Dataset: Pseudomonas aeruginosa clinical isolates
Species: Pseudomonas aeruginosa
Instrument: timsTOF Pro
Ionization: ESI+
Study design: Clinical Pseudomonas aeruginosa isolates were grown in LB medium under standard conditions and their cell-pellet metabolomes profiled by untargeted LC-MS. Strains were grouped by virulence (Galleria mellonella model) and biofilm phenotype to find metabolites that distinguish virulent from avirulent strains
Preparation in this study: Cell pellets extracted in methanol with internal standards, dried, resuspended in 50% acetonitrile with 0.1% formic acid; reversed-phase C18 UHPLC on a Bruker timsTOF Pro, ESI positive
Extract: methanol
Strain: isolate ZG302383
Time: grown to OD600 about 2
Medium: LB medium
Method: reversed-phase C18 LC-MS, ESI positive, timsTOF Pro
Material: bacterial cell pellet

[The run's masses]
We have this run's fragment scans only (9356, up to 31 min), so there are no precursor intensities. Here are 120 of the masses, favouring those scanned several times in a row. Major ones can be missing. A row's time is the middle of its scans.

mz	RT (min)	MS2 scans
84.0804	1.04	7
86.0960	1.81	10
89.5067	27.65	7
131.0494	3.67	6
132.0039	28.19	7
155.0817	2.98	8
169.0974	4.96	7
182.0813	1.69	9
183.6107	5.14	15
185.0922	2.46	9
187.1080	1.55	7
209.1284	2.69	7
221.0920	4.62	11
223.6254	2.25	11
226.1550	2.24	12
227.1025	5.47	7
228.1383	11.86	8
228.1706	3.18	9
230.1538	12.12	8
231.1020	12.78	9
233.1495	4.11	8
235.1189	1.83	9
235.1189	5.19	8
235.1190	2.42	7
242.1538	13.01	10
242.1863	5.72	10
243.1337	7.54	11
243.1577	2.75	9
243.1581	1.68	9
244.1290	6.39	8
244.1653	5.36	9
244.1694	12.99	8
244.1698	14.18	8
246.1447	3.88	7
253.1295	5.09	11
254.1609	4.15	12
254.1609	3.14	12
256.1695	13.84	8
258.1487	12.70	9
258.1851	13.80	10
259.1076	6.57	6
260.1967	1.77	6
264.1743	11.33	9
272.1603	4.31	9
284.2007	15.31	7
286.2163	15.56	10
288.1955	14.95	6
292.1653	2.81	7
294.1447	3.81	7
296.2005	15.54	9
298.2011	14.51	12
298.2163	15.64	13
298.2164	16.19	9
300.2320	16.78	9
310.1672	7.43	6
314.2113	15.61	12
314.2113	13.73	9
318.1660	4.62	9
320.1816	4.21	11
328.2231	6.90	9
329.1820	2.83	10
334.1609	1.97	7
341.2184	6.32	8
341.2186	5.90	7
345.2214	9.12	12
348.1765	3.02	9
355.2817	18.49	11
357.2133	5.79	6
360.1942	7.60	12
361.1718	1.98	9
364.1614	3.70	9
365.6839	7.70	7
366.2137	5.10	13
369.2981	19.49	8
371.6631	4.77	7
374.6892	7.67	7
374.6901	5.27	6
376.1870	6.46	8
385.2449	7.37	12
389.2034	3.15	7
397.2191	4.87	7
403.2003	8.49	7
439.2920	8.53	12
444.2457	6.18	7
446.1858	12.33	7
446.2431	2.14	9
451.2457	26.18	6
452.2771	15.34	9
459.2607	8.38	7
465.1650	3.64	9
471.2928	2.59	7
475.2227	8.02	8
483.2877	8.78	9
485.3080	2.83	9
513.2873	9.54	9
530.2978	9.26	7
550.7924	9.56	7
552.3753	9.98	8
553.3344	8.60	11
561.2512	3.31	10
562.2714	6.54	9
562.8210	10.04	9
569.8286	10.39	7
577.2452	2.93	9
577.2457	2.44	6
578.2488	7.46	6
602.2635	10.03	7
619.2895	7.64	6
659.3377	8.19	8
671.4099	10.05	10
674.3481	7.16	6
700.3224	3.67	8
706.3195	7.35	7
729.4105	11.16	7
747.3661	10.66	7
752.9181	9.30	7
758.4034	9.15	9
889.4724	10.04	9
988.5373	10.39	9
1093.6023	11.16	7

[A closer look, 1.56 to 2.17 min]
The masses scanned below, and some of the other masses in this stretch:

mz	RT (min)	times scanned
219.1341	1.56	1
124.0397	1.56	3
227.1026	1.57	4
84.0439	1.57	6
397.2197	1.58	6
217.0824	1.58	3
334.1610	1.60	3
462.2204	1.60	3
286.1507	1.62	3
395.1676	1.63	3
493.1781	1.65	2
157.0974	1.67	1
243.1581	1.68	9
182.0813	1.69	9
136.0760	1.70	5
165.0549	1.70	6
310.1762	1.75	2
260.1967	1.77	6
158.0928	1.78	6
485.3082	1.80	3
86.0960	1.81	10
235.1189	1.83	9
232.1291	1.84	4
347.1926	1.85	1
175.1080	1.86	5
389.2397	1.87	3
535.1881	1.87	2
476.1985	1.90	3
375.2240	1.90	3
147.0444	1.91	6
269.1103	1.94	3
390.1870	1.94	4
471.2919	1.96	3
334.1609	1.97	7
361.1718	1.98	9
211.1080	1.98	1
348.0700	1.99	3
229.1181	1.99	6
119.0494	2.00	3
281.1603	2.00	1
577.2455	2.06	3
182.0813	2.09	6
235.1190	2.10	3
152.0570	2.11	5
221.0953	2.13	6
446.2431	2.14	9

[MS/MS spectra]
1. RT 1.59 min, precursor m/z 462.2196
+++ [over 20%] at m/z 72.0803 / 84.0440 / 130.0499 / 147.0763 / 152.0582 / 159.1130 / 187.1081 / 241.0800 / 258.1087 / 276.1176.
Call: Ion C18H32N5O9+, likely [M+H]+ of C18H31N5O9; structure open.
Assigned peaks:
  m/z 258.1087 C10H16N3O5+
  m/z 187.1081 C8H15N2O3+
  m/z 159.1130 C7H15N2O2+
  m/z 152.0582 C7H8N2O2+•
  m/z 147.0763 C5H11N2O3+
  m/z 130.0499 C5H8NO3+
  m/z 84.0440 C4H6NO+
  m/z 72.0803 C4H10N+
Structure candidates for C18H31N5O9 [M+H]+, most likely first:
  CC(C)C(NC(=O)C(N)CO)C(=O)NC(CCC(=O)O)C(=O)NC(CCC(N)=O)C(=O)O (in silico) (0.13)
  none of these (0.87)

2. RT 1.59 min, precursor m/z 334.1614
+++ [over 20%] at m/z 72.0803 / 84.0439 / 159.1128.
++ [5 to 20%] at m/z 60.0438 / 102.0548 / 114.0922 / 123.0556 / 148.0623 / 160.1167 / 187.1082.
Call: [M+H]+ of C13H23N3O7; a weak lead is Ser-Val-Glu, CC(C)C(NC(=O)C(N)CO)C(=O)NC(CCC(=O)O)C(=O)O or something close to it.
Assigned peaks:
  m/z 187.1082 C8H15N2O3+
  m/z 159.1128 C7H15N2O2+
  m/z 123.0556 C6H7N2O+
  m/z 114.0922 C6H12NO+
  m/z 102.0548 C4H8NO2+
  m/z 84.0439 C4H6NO+
  m/z 72.0803 C4H10N+
  m/z 60.0438 C2H6NO+

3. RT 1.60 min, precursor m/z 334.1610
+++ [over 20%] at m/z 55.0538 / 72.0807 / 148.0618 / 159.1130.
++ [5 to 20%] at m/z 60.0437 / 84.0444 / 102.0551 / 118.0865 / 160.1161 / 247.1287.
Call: [M+H]+ of C13H23N3O7; a weak lead is Ser-Val-Glu, CC(C)C(NC(=O)C(N)CO)C(=O)NC(CCC(=O)O)C(=O)O or something close to it.
Assigned peaks:
  m/z 247.1287 C10H19N2O5+
  m/z 159.1130 C7H15N2O2+
  m/z 118.0865 C5H12NO2+
  m/z 102.0551 C4H8NO2+
  m/z 84.0444 C4H6NO+
  m/z 72.0807 C4H10N+
  m/z 60.0437 C2H6NO+
  m/z 55.0538 C4H7+

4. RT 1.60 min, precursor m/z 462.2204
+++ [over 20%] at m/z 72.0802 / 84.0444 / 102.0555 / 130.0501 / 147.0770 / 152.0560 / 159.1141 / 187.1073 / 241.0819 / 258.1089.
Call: Ion C18H32N5O9+, likely [M+H]+ of C18H31N5O9; structure open.
Assigned peaks:
  m/z 258.1089 C10H16N3O5+
  m/z 241.0819 C10H13N2O5+
  m/z 187.1073 C8H15N2O3+
  m/z 147.0770 C5H11N2O3+
  m/z 130.0501 C5H8NO3+
  m/z 102.0555 C4H8NO2+
  m/z 84.0444 C4H6NO+
  m/z 72.0802 C4H10N+
Structure candidates for C18H31N5O9 [M+H]+, most likely first:
  CC(C)C(NC(=O)C(N)CO)C(=O)NC(CCC(=O)O)C(=O)NC(CCC(N)=O)C(=O)O (in silico) (0.13)
  none of these (0.87)

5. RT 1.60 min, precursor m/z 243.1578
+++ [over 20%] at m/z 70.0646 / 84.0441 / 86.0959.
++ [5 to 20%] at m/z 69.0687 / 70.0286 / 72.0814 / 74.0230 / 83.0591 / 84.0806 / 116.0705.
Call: Low-mass fragments fit 86.0959 C5H12N+, 84.0806 C5H10N+, 72.0814 C4H10N+, 70.0646 C4H8N+. Possible markers: 86.0959 (leucine or isoleucine immonium), 84.0806 (lysine or pipecolate immonium), 70.0646 (proline immonium).

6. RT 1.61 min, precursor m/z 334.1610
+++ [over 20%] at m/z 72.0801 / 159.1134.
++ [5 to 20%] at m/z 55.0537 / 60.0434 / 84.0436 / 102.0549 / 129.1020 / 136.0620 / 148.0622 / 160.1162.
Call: [M+H]+ of C13H23N3O7; a weak lead is Ser-Val-Glu, CC(C)C(NC(=O)C(N)CO)C(=O)NC(CCC(=O)O)C(=O)O or something close to it.
Assigned peaks:
  m/z 159.1134 C7H15N2O2+
  m/z 129.1020 C6H13N2O+
  m/z 102.0549 C4H8NO2+
  m/z 84.0436 C4H6NO+
  m/z 72.0801 C4H10N+
  m/z 55.0537 C4H7+

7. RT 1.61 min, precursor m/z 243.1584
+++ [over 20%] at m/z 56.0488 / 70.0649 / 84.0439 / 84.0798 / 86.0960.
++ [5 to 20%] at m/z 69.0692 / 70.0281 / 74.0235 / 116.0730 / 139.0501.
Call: Low-mass fragments fit 86.0960 C5H12N+, 70.0649 C4H8N+, 56.0488 C3H6N+. Possible markers: 86.0960 (leucine or isoleucine immonium), 70.0649 (proline immonium).

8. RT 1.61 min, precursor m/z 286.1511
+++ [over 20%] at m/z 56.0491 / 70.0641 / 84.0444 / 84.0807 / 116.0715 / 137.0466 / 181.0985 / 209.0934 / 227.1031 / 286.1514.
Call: Ion formula probably C11H20N5O4+.
Assigned peaks:
  m/z 286.1514 precursor
  m/z 227.1031 C10H15N2O4+
  m/z 209.0934 C10H13N2O3+
  m/z 137.0466 C5H5N4O+
  m/z 116.0715 C5H10NO2+
  m/z 84.0807 C5H10N+
  m/z 84.0444 C4H6NO+
  m/z 56.0491 C3H6N+
Structure candidates for C11H19N5O4 [M+H]+, most likely first:
  NC(N)=NCCCC(NC(=O)C1CCC(=O)N1)C(=O)O (0.20)
  cyclo(L-arginyl-glutamyl), N=C(N)NCCCC1NC(=O)C(CCC(=O)O)NC1=O (0.10)
  NC(N)=NCCCC(NC(=O)C1CC(=O)CN1)C(=O)O (in silico) (0.03)
  none of these (0.67)

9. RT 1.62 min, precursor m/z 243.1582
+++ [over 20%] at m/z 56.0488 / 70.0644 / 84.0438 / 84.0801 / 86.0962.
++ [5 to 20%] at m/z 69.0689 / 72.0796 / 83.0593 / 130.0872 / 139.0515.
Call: Low-mass fragments fit 86.0962 C5H12N+, 56.0488 C3H6N+. Possible markers: 86.0962 (leucine or isoleucine immonium).

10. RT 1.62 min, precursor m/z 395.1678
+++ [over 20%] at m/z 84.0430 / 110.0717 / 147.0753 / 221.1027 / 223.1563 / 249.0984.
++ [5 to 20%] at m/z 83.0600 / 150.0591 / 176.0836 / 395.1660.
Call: Ion C16H23N6O6+, likely [M+H]+ of C16H22N6O6; structure open.
Assigned peaks:
  m/z 395.1660 precursor
  m/z 249.0984 C11H13N4O3+
  m/z 223.1563 C11H19N4O+
  m/z 176.0836 C11H12O2+•
  m/z 110.0717 C5H8N3+
  m/z 83.0600 C4H7N2+
Structure candidates, most likely first:
  NC(=O)CCC(NC(=O)C(Cc1cnc[nH]1)NC(=O)C1CCC(=O)N1)C(=O)O as [M+H]+ (in silico) (0.15)
  NC(=O)CCC(NC(=O)C(Cc1cnc[nH]1)NC(=O)C(N)CCC(=O)O)C(=O)O as [M+H-H2O]+ (0.05)
  none of these (0.80)

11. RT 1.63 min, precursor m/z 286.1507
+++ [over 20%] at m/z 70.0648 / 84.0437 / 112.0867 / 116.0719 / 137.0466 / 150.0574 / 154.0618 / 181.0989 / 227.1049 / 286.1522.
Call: Ion C11H20N5O4+, likely [M+H]+ of C11H19N5O4; structure open. Class: Carboxylic acids and derivatives. A better scan would help confirm this.
Assigned peaks:
  m/z 286.1522 precursor
  m/z 154.0618 C6H8N3O2+
  m/z 137.0466 C5H5N4O+
  m/z 112.0867 C5H10N3+
  m/z 84.0437 C4H6NO+
  m/z 70.0648 C4H8N+
Structure candidates for C11H19N5O4 [M+H]+, most likely first:
  cyclo(L-arginyl-glutamyl), N=C(N)NCCCC1NC(=O)C(CCC(=O)O)NC1=O (0.31)
  NC(N)=NCCCC(NC(=O)C1CCC(=O)N1)C(=O)O (0.09)
  none of these (0.60)

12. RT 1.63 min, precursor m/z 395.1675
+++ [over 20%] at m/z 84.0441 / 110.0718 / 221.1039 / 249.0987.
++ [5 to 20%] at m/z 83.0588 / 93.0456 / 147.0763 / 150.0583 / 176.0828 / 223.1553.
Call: Ion C16H23N6O6+, likely [M+H]+ of C16H22N6O6; structure open.
Assigned peaks:
  m/z 249.0987 C11H13N4O3+
  m/z 221.1039 C10H13N4O2+
  m/z 176.0828 C9H10N3O+
  m/z 147.0763 C5H11N2O3+
  m/z 110.0718 C5H8N3+
  m/z 93.0456 C5H5N2+
  m/z 84.0441 C4H6NO+
Structure candidates, most likely first:
  NC(=O)CCC(NC(=O)C(Cc1cnc[nH]1)NC(=O)C1CCC(=O)N1)C(=O)O as [M+H]+ (in silico) (0.15)
  NC(=O)CCC(NC(=O)C(Cc1cnc[nH]1)NC(=O)C(N)CCC(=O)O)C(=O)O as [M+H-H2O]+ (0.05)
  none of these (0.80)

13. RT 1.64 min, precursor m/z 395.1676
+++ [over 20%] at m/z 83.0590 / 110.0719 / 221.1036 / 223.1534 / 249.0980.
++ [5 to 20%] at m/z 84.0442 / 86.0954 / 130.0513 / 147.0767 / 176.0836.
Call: Ion C16H23N6O6+, likely [M+H]+ of C16H22N6O6; structure open.
Assigned peaks:
  m/z 249.0980 C11H13N4O3+
  m/z 221.1036 C10H13N4O2+
  m/z 176.0836 C11H12O2+•
  m/z 147.0767 C5H11N2O3+
  m/z 110.0719 C5H8N3+
  m/z 84.0442 C4H6NO+
Structure candidates, most likely first:
  NC(=O)CCC(NC(=O)C(Cc1cnc[nH]1)NC(=O)C1CCC(=O)N1)C(=O)O as [M+H]+ (in silico) (0.15)
  NC(=O)CCC(NC(=O)C(Cc1cnc[nH]1)NC(=O)C(N)CCC(=O)O)C(=O)O as [M+H-H2O]+ (0.05)
  none of these (0.80)

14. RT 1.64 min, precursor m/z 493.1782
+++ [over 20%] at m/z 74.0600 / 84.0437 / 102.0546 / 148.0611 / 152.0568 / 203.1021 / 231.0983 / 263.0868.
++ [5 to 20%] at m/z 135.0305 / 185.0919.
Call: Ion C18H29N4O12+, likely [M+H]+ of C18H28N4O12; structure open. Class: Polypeptides.
Assigned peaks:
  m/z 263.0868 C9H15N2O7+
  m/z 231.0983 C9H15N2O5+
  m/z 203.1021 C8H15N2O4+
  m/z 185.0919 C8H13N2O3+
  m/z 148.0611 C5H10NO4+
  m/z 135.0305 C5H3N4O+
  m/z 102.0546 C4H8NO2+
  m/z 84.0437 C4H6NO+
  m/z 74.0600 C3H8NO+
Structure candidates for C18H28N4O12 [M+H]+, most likely first:
  CC(O)C(N)C(=O)NC(CCC(=O)O)C(=O)NC(CC(=O)O)C(=O)NC(CCC(=O)O)C(=O)O (in silico) (0.14)
  none of these (0.86)

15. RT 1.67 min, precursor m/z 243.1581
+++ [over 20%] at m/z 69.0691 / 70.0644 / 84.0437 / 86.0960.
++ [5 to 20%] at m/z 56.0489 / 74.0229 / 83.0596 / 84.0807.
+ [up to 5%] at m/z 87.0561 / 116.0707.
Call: Low-mass fragments fit 86.0960 C5H12N+, 84.0807 C5H10N+, 56.0489 C3H6N+. Possible markers: 86.0960 (leucine or isoleucine immonium), 84.0807 (lysine or pipecolate immonium).

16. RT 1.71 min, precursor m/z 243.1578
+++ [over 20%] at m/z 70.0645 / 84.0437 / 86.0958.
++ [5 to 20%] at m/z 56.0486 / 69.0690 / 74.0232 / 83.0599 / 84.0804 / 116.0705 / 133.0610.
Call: Low-mass fragments fit 86.0958 C5H12N+, 84.0804 C5H10N+, 83.0599 C4H7N2+. Possible markers: 86.0958 (leucine or isoleucine immonium), 84.0804 (lysine or pipecolate immonium).

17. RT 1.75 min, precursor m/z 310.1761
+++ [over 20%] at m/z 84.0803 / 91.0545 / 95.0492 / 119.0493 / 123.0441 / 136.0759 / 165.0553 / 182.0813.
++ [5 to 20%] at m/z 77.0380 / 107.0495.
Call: [M+H]+ of C15H23N3O4; a weak lead is H-Lys-Tyr-OH, NCCCCC(N)C(=O)NC(Cc1ccc(O)cc1)C(=O)O or something close to it. Class: Carboxylic acids and derivatives.
Assigned peaks:
  m/z 182.0813 C9H12NO3+
  m/z 165.0553 C9H9O3+
  m/z 136.0759 C8H10NO+
  m/z 123.0441 C7H7O2+
  m/z 119.0493 C8H7O+
  m/z 107.0495 C7H7O+
  m/z 95.0492 C6H7O+
  m/z 91.0545 C7H7+
  m/z 84.0803 C5H10N+
  m/z 77.0380 C6H5+
Structure candidates for C15H23N3O4 [M+H]+, most likely first:
  H-Lys-Tyr-OH, NCCCCC(N)C(=O)NC(Cc1ccc(O)cc1)C(=O)O (0.35)
  tyrosyllysine, NCCCCC(NC(=O)C(N)Cc1ccc(O)cc1)C(=O)O (0.05)
  none of these (0.60)

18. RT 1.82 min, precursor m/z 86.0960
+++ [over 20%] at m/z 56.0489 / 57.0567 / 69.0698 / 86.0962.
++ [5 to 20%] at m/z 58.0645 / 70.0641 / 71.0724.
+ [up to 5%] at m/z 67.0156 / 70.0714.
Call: Ion formula C5H12N+; adduct and structure open. May be an in-source fragment.
Assigned peaks:
  m/z 86.0962 precursor
  m/z 69.0698 C5H9+
  m/z 58.0645 C3H8N+
  m/z 56.0489 C3H6N+

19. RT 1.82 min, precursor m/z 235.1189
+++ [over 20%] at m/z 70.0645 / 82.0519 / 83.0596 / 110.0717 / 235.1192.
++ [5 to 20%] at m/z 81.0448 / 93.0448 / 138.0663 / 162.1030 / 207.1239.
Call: Neutral formula C11H14N4O2 ([M+H]+); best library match Cyclo(his-pro), SMILES O=C1NC(Cc2cnc[nH]2)C(=O)N2CCCC12.
Assigned peaks:
  m/z 235.1192 precursor
  m/z 207.1239 C10H15N4O+
  m/z 162.1030 C9H12N3+
  m/z 138.0663 C6H8N3O+
  m/z 110.0717 C5H8N3+
  m/z 93.0448 C5H5N2+
  m/z 83.0596 C4H7N2+
  m/z 81.0448 C4H5N2+
  m/z 70.0645 C4H8N+

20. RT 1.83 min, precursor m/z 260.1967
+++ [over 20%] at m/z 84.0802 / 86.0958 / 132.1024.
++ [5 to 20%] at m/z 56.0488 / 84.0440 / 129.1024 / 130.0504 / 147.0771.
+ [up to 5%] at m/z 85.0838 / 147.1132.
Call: Ion formula C12H26N3O3+; adduct and structure open. Class: Carboxylic acids and derivatives.
Assigned peaks:
  m/z 147.1132 C6H15N2O2+
  m/z 147.0771 C5H11N2O3+
  m/z 132.1024 C6H14NO2+
  m/z 130.0504 C5H8NO3+
  m/z 129.1024 C6H13N2O+
  m/z 86.0958 C5H12N+
  m/z 84.0802 C5H10N+
  m/z 84.0440 C4H6NO+
  m/z 56.0488 C3H6N+

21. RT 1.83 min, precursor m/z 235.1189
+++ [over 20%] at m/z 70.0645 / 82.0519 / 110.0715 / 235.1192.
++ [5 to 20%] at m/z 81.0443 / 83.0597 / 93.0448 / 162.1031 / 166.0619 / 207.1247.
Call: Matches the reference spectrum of Cyclo(his-pro). Formula C11H14N4O2, ion [M+H]+, structure C1(=O)C(Cc2cnc[nH]2)NC(=O)C2CCCN12.
Assigned peaks:
  m/z 235.1192 precursor
  m/z 207.1247 C10H15N4O+
  m/z 166.0619 C7H8N3O2+
  m/z 162.1031 C9H12N3+
  m/z 110.0715 C5H8N3+
  m/z 93.0448 C5H5N2+
  m/z 83.0597 C4H7N2+
  m/z 81.0443 C4H5N2+
  m/z 70.0645 C4H8N+

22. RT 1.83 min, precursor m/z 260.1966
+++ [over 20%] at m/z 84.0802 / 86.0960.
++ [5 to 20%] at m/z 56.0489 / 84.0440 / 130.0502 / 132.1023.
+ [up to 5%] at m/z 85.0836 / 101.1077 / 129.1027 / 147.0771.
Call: Ion formula C12H26N3O3+; adduct and structure open. Class: Carboxylic acids and derivatives.
Assigned peaks:
  m/z 147.0771 C5H11N2O3+
  m/z 132.1023 C6H14NO2+
  m/z 130.0502 C5H8NO3+
  m/z 129.1027 C6H13N2O+
  m/z 101.1077 C5H13N2+
  m/z 86.0960 C5H12N+
  m/z 84.0802 C5H10N+
  m/z 84.0440 C4H6NO+
  m/z 56.0489 C3H6N+

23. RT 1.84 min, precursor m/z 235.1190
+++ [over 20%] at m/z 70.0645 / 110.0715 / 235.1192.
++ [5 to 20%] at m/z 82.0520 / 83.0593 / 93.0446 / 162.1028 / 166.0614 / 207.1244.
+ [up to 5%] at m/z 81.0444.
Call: Neutral formula C11H14N4O2 ([M+H]+); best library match Cyclo(his-pro), SMILES O=C1NC(Cc2cnc[nH]2)C(=O)N2CCCC12. Compound class: Carboxylic acids and derivatives.
Assigned peaks:
  m/z 235.1192 precursor
  m/z 207.1244 C10H15N4O+
  m/z 166.0614 C7H8N3O2+
  m/z 162.1028 C9H12N3+
  m/z 110.0715 C5H8N3+
  m/z 93.0446 C5H5N2+
  m/z 81.0444 C4H5N2+
  m/z 70.0645 C4H8N+

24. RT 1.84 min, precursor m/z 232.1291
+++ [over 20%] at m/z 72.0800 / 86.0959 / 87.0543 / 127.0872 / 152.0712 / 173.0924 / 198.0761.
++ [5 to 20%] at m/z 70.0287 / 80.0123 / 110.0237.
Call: Ion C9H18N3O4+, likely [M+H]+ of C9H17N3O4; structure open. Class: Carboxylic acids and derivatives.
Assigned peaks:
  m/z 173.0924 C7H13N2O3+
  m/z 152.0712 C8H10NO2+
  m/z 127.0872 C6H11N2O+
  m/z 110.0237 C5H4NO2+
  m/z 86.0959 C5H12N+
  m/z 80.0123 C4H2NO+
  m/z 72.0800 C4H10N+
  m/z 70.0287 C3H4NO+
Structure candidates for C9H17N3O4 [M+H]+, most likely first:
  Asn-Val, CC(C)C(NC(=O)C(N)CC(N)=O)C(=O)O (0.32)
  none of these (0.68)

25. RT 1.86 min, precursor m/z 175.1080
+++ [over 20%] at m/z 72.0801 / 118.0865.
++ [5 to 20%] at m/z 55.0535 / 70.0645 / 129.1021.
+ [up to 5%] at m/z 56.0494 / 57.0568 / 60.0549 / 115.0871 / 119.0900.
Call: Putatively Gly-Val (C7H14N2O3, [M+H]+): CC(C)C(NC(=O)CN)C(=O)O.
Assigned peaks:
  m/z 129.1021 C6H13N2O+
  m/z 118.0865 C5H12NO2+ (piece *NC(C(=O)O)C(C)C)
  m/z 72.0801 C4H10N+ valine immonium
  m/z 55.0535 C4H7+

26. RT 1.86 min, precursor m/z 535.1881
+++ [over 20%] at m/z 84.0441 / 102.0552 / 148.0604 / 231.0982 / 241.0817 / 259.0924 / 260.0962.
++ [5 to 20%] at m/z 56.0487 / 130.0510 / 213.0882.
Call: Ion C20H31N4O13+, likely [M+H]+ of C20H30N4O13; structure open.
Assigned peaks:
  m/z 259.0924 C10H15N2O6+
  m/z 241.0817 C10H13N2O5+
  m/z 231.0982 C9H15N2O5+
  m/z 213.0882 C9H13N2O4+
  m/z 148.0604 C5H10NO4+
  m/z 130.0510 C5H8NO3+
  m/z 102.0552 C4H8NO2+
  m/z 84.0441 C4H6NO+
  m/z 56.0487 C3H6N+
Structure candidates for C20H30N4O13 [M+H]+, most likely first:
  NC(CCC(=O)O)C(=O)NC(CCC(=O)O)C(=O)NC(CCC(=O)O)C(=O)NC(CCC(=O)O)C(=O)O (in silico) (0.12)
  NC(CCC(=O)NC(CCC(=O)O)C(=O)NC(CCC(=O)NC(CCC(=O)O)C(=O)O)C(=O)O)C(=O)O (0.06)
  NC(CCC(=O)O)C(=O)NC(CCC(=O)NC(CCC(=O)NC(CCC(=O)O)C(=O)O)C(=O)O)C(=O)O (0.03)
  none of these (0.79)

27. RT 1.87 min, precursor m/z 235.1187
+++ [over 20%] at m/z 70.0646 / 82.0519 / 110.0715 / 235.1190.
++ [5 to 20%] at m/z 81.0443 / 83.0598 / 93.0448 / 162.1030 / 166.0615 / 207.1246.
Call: Level 2: Cyclo(his-pro) | C11H14N4O2 | [M+H]+ | O=C1NC(Cc2cnc[nH]2)C(=O)N2CCCC12. Class: Carboxylic acids and derivatives.
Assigned peaks:
  m/z 235.1190 precursor
  m/z 207.1246 C10H15N4O+
  m/z 166.0615 C7H8N3O2+
  m/z 162.1030 C9H12N3+
  m/z 110.0715 C5H8N3+
  m/z 93.0448 C5H5N2+
  m/z 83.0598 C4H7N2+
  m/z 81.0443 C4H5N2+
  m/z 70.0646 C4H8N+

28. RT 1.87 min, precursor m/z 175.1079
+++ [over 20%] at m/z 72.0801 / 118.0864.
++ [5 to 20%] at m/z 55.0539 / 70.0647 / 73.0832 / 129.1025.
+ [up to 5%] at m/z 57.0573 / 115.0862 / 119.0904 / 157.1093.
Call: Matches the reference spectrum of Gly-Val. Formula C7H14N2O3, ion [M+H]+, structure CC(C)C(NC(=O)CN)C(=O)O. (Organic acids and derivatives / Carboxylic acids and derivatives).
Assigned peaks:
  m/z 129.1025 C6H13N2O+
  m/z 118.0864 C5H12NO2+ (piece *NC(C(=O)O)C(C)C)
  m/z 72.0801 C4H10N+ valine immonium
  m/z 55.0539 C4H7+

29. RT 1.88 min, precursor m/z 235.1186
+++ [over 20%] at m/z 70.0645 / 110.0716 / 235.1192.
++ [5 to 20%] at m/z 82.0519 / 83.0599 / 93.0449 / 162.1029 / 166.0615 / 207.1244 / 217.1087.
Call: Cyclo(his-pro), C11H14N4O2, [M+H]+, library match (level 2). SMILES O=C1NC(Cc2cnc[nH]2)C(=O)N2CCCC12. Class: Organic acids and derivatives / Carboxylic acids and derivatives.
Assigned peaks:
  m/z 235.1192 precursor
  m/z 217.1087 C11H13N4O+
  m/z 207.1244 C10H15N4O+
  m/z 166.0615 C7H8N3O2+
  m/z 162.1029 C9H12N3+
  m/z 110.0716 C5H8N3+
  m/z 93.0449 C5H5N2+
  m/z 83.0599 C4H7N2+
  m/z 70.0645 C4H8N+

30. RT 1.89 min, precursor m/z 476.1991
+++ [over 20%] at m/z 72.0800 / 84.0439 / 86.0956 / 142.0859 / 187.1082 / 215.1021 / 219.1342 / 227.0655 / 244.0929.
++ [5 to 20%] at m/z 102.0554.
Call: Ion C18H30N5O10+, likely [M+H]+ of C18H29N5O10; structure open. Class: Polypeptides.
Assigned peaks:
  m/z 244.0929 C9H14N3O5+
  m/z 227.0655 C7H9N5O4+•
  m/z 219.1342 C9H19N2O4+
  m/z 215.1021 C9H15N2O4+
  m/z 187.1082 C8H15N2O3+
  m/z 142.0859 C7H12NO2+
  m/z 102.0554 C4H8NO2+
  m/z 86.0956 C5H12N+
  m/z 84.0439 C4H6NO+
  m/z 72.0800 C4H10N+
Structure candidates for C18H29N5O10 [M+H]+, most likely first:
  CC(C)C(NC(=O)C(N)CC(=O)O)C(=O)NC(CCC(=O)O)C(=O)NC(CC(N)=O)C(=O)O (in silico) (0.20)
  none of these (0.80)

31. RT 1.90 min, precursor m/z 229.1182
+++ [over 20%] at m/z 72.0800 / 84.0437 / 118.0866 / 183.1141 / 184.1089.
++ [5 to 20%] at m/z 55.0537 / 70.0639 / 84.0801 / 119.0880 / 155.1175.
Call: Ion formula C10H17N2O4+; adduct and structure open. Class: Carboxylic acids and derivatives.
Assigned peaks:
  m/z 155.1175 C8H15N2O+
  m/z 118.0866 C5H12NO2+
  m/z 84.0801 C5H10N+
  m/z 84.0437 C4H6NO+
  m/z 72.0800 C4H10N+
  m/z 55.0537 C4H7+
Structure candidates for C10H16N2O4 [M+H]+, most likely first:
  Pyroglutamylvaline, CC(C)C(NC(=O)C1CCC(=O)N1)C(=O)O (0.29)
  3-(3,6-dioxo-5-propan-2-ylpiperazin-2-yl)propanoic acid, CC(C)C1NC(=O)C(CCC(=O)O)NC1=O (0.07)
  none of these (0.64)

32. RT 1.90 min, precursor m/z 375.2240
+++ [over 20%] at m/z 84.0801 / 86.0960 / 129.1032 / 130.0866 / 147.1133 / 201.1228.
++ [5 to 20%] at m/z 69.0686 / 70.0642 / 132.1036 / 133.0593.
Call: Ion C16H31N4O6+, likely [M+H]+ of C16H30N4O6; structure open. Class: Polypeptides.
Assigned peaks:
  m/z 201.1228 C9H17N2O3+
  m/z 147.1133 C6H15N2O2+
  m/z 130.0866 C6H12NO2+
  m/z 129.1032 C6H13N2O+
  m/z 86.0960 C5H12N+
  m/z 84.0801 C5H10N+
Structure candidates for C16H30N4O6 [M+H]+, most likely first:
  aspartylisoleucyllysine, CCC(C)C(NC(=O)C(N)CC(=O)O)C(=O)NC(CCCCN)C(=O)O (0.43)
  none of these (0.57)

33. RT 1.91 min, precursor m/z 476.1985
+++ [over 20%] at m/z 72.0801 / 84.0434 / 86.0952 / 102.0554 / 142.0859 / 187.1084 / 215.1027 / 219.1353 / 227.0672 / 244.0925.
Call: Ion C18H30N5O10+, likely [M+H]+ of C18H29N5O10; structure open.
Assigned peaks:
  m/z 244.0925 C9H14N3O5+
  m/z 227.0672 C9H11N2O5+
  m/z 219.1353 C9H19N2O4+
  m/z 215.1027 C9H15N2O4+
  m/z 187.1084 C8H15N2O3+
  m/z 142.0859 C7H12NO2+
  m/z 102.0554 C4H8NO2+
  m/z 72.0801 C4H10N+
Structure candidates for C18H29N5O10 [M+H]+, most likely first:
  CC(C)C(NC(=O)C(N)CC(=O)O)C(=O)NC(CCC(=O)O)C(=O)NC(CC(N)=O)C(=O)O (in silico) (0.20)
  none of these (0.80)

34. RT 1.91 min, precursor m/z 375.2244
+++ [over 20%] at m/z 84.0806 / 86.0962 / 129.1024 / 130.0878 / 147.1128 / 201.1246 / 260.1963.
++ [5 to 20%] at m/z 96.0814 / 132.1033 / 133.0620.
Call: Ion C16H31N4O6+, likely [M+H]+ of C16H30N4O6; structure open.
Assigned peaks:
  m/z 260.1963 C12H26N3O3+
  m/z 201.1246 C9H17N2O3+
  m/z 147.1128 C6H15N2O2+
  m/z 133.0620 C4H9N2O3+
  m/z 129.1024 C6H13N2O+
  m/z 96.0814 C6H10N+
  m/z 86.0962 C5H12N+
  m/z 84.0806 C5H10N+
Structure candidates for C16H30N4O6 [M+H]+, most likely first:
  aspartylisoleucyllysine, CCC(C)C(NC(=O)C(N)CC(=O)O)C(=O)NC(CCCCN)C(=O)O (0.43)
  none of these (0.57)

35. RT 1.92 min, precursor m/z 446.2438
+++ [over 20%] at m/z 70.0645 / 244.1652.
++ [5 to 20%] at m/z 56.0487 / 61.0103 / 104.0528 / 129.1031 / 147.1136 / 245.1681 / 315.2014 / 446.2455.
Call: Ion C19H36N5O5S+, likely [M+H]+ of C19H35N5O5S; structure open.
Assigned peaks:
  m/z 446.2455 precursor
  m/z 244.1652 C11H22N3O3+
  m/z 147.1136 C6H15N2O2+
  m/z 129.1031 C6H13N2O+
  m/z 104.0528 C4H10NS+
  m/z 70.0645 C4H8N+
  m/z 61.0103 C2H5S+
  m/z 56.0487 C3H6N+
Structure candidates for C19H35N5O5S [M+H]+, most likely first:
  CSCCC(N)C(=O)NC(C)C(=O)N1CCCC1C(=O)NC(CCCCN)C(=O)O (in silico) (0.23)
  none of these (0.77)

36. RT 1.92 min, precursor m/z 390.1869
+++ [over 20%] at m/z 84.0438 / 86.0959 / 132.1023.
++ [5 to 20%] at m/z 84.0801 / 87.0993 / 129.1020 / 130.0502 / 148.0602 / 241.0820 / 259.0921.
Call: Ion C16H28N3O8+, likely [M+H]+ of C16H27N3O8; structure open.
Assigned peaks:
  m/z 259.0921 C10H15N2O6+
  m/z 241.0820 C10H13N2O5+
  m/z 148.0602 C5H10NO4+
  m/z 132.1023 C6H14NO2+
  m/z 130.0502 C5H8NO3+
  m/z 129.1020 C6H13N2O+
  m/z 86.0959 C5H12N+
  m/z 84.0801 C5H10N+
  m/z 84.0438 C4H6NO+
Structure candidates for C16H27N3O8 [M+H]+, most likely first:
  Glu-Glu-Ile, CCC(C)C(NC(=O)C(CCC(=O)O)NC(=O)C(N)CCC(=O)O)C(=O)O (0.30)
  Glu-Glu-Leu, CC(C)CC(NC(=O)C(CCC(=O)O)NC(=O)C(N)CCC(=O)O)C(=O)O (0.10)
  Glu-Ile-Glu, CCC(C)C(NC(=O)C(N)CCC(=O)O)C(=O)NC(CCC(=O)O)C(=O)O (0.03)
  none of these (0.57)

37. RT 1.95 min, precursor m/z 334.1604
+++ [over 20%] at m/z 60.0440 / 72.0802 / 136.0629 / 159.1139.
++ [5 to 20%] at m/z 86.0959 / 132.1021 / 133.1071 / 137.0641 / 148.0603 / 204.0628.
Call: Ion C13H24N3O7+, likely [M+H]+ of C13H23N3O7; structure open.
Assigned peaks:
  m/z 159.1139 C7H15N2O2+
  m/z 148.0603 C5H10NO4+
  m/z 136.0629 C7H8N2O+•
  m/z 132.1021 C6H14NO2+
  m/z 86.0959 C5H12N+
  m/z 72.0802 C4H10N+
  m/z 60.0440 C2H6NO+
Structure candidates for C13H23N3O7 [M+H]+, most likely first:
  Ser-Val-Glu, CC(C)C(NC(=O)C(N)CO)C(=O)NC(CCC(=O)O)C(=O)O (0.53)
  none of these (0.47)

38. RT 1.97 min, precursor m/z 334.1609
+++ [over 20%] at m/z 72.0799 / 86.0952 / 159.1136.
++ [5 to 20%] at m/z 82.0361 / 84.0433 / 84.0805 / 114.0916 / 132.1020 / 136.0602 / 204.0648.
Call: Ion C13H24N3O7+, likely [M+H]+ of C13H23N3O7; structure open. Class: Polypeptides.
Assigned peaks:
  m/z 204.0648 C11H10NO3+
  m/z 159.1136 C7H15N2O2+
  m/z 136.0602 C4H10NO4+
  m/z 132.1020 C6H14NO2+
  m/z 114.0916 C6H12NO+
  m/z 84.0805 C5H10N+
  m/z 72.0799 C4H10N+
Structure candidates for C13H23N3O7 [M+H]+, most likely first:
  Ser-Val-Glu, CC(C)C(NC(=O)C(N)CO)C(=O)NC(CCC(=O)O)C(=O)O (0.53)
  none of these (0.47)

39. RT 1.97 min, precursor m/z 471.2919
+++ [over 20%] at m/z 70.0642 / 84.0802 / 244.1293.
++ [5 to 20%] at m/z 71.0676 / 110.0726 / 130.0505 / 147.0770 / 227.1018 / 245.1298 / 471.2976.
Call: Ion C21H39N6O6+, likely [M+H]+ of C21H38N6O6; structure open.
Assigned peaks:
  m/z 471.2976 precursor
  m/z 244.1293 C10H18N3O4+
  m/z 227.1018 C8H13N5O3+•
  m/z 147.0770 C5H11N2O3+
  m/z 130.0505 C5H8NO3+
  m/z 84.0802 C5H10N+
Structure candidates for C21H38N6O6 [M+H]+, most likely first:
  CC(C)C(NC(=O)C(N)CCCCN)C(=O)N1CCCC1C(=O)NC(CCC(N)=O)C(=O)O (in silico) (0.19)
  none of these (0.81)

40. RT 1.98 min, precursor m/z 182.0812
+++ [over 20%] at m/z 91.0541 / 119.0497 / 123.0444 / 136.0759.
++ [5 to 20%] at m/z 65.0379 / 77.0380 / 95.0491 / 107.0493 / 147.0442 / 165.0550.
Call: [M+H]+ of Tyrosine (C9H11NO3); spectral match. NC(Cc1ccc(O)cc1)C(=O)O Isomers are not excluded.
Assigned peaks:
  m/z 165.0550 C9H9O3+
  m/z 147.0442 C9H7O2+
  m/z 136.0759 C8H10NO+
  m/z 123.0444 C7H7O2+
  m/z 119.0497 C8H7O+
  m/z 107.0493 C7H7O+
  m/z 95.0491 C6H7O+
  m/z 91.0541 C7H7+
  m/z 77.0380 C6H5+
  m/z 65.0379 C5H5+

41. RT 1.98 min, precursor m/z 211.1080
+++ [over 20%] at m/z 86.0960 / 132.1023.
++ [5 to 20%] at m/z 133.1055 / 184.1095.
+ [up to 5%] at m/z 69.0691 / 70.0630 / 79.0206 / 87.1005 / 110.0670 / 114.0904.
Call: Ion formula probably C10H15N2O3+.
Assigned peaks:
  m/z 86.0960 C5H12N+
  m/z 69.0691 C5H9+

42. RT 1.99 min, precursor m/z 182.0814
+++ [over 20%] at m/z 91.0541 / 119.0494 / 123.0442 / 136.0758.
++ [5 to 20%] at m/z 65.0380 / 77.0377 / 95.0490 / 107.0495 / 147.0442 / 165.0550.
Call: Tyrosine, C9H11NO3, [M+H]+, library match (level 2). SMILES NC(Cc1ccc(O)cc1)C(=O)O.
Assigned peaks:
  m/z 165.0550 C9H9O3+
  m/z 147.0442 C9H7O2+
  m/z 136.0758 C8H10NO+
  m/z 123.0442 C7H7O2+
  m/z 119.0494 C8H7O+
  m/z 107.0495 C7H7O+
  m/z 95.0490 C6H7O+
  m/z 91.0541 C7H7+
  m/z 77.0377 C6H5+
  m/z 65.0380 C5H5+

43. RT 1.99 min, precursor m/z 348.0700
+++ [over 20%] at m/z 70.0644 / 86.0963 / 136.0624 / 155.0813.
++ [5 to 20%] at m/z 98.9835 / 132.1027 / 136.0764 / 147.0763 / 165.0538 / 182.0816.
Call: 3'-AMP, Nc1ncnc2c1ncn2C1OC(CO)C(OP(=O)(O)O)C1O or a close isomer (C10H14N5O7P, [M+H]+).
Assigned peaks:
  m/z 155.0813 C7H11N2O2+
  m/z 147.0763 C5H11N2O3+
  m/z 136.0764 C8H10NO+
  m/z 136.0624 C5H6N5+
  m/z 98.9835 H4O4P+
  m/z 86.0963 C5H12N+
  m/z 70.0644 C4H8N+

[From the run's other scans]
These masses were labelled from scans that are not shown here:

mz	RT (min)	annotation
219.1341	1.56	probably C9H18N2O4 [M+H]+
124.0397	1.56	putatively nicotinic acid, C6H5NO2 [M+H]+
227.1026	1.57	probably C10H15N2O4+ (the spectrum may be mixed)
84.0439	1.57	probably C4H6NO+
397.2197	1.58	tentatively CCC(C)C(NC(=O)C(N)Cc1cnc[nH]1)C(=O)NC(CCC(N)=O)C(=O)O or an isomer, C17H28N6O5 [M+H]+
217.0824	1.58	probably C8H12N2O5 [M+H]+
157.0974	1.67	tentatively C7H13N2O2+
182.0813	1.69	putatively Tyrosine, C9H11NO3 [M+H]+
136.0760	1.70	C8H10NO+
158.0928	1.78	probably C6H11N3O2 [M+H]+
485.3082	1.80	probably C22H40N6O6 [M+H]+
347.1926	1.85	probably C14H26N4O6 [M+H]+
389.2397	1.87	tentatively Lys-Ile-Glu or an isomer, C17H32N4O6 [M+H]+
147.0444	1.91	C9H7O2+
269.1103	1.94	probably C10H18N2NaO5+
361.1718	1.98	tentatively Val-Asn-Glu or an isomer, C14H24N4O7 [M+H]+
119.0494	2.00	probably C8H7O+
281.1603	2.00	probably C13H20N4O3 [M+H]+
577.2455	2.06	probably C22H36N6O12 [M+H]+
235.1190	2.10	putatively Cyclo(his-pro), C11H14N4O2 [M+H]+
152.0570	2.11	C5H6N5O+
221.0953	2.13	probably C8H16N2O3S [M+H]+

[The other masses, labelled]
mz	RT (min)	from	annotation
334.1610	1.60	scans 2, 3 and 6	tentatively Ser-Val-Glu or an isomer, C13H23N3O7 [M+H]+
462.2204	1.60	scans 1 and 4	probably C18H31N5O9 [M+H]+
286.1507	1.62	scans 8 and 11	probably C11H19N5O4 [M+H]+
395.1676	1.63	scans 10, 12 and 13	probably C16H22N6O6 [M+H]+
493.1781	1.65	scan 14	probably C18H28N4O12 [M+H]+
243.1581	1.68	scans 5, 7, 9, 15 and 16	unknown
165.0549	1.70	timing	probably [M+H-NH3]+ of the molecule that gives 182.0813 (putatively Tyrosine)
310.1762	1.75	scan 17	tentatively H-Lys-Tyr-OH or an isomer, C15H23N3O4 [M+H]+
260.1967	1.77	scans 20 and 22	C12H26N3O3+
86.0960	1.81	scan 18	C5H12N+
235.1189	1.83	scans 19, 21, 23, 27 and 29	putatively Cyclo(his-pro), C11H14N4O2 [M+H]+
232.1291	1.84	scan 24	probably C9H17N3O4 [M+H]+
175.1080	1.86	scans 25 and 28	putatively Gly-Val, C7H14N2O3 [M+H]+
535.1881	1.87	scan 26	probably C20H30N4O13 [M+H]+
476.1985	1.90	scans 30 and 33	probably C18H29N5O10 [M+H]+
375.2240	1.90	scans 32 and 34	probably C16H30N4O6 [M+H]+
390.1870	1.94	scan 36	probably C16H27N3O8 [M+H]+
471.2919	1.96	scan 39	probably C21H38N6O6 [M+H]+
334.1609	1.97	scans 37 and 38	probably C13H23N3O7 [M+H]+
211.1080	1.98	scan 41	tentatively C10H15N2O3+
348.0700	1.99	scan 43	3'-AMP or an isomer, C10H14N5O7P [M+H]+
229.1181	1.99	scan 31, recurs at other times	C10H17N2O4+ (perhaps background, or a peak's tail)
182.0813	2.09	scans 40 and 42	putatively Tyrosine, C9H11NO3 [M+H]+
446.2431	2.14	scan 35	probably C19H35N5O5S [M+H]+

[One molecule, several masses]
- At 1.69 min, 2 masses probably come from one molecule, putatively Tyrosine (C9H11NO3): 182.0813 [M+H]+ and 165.0549 [M+H-NH3]+.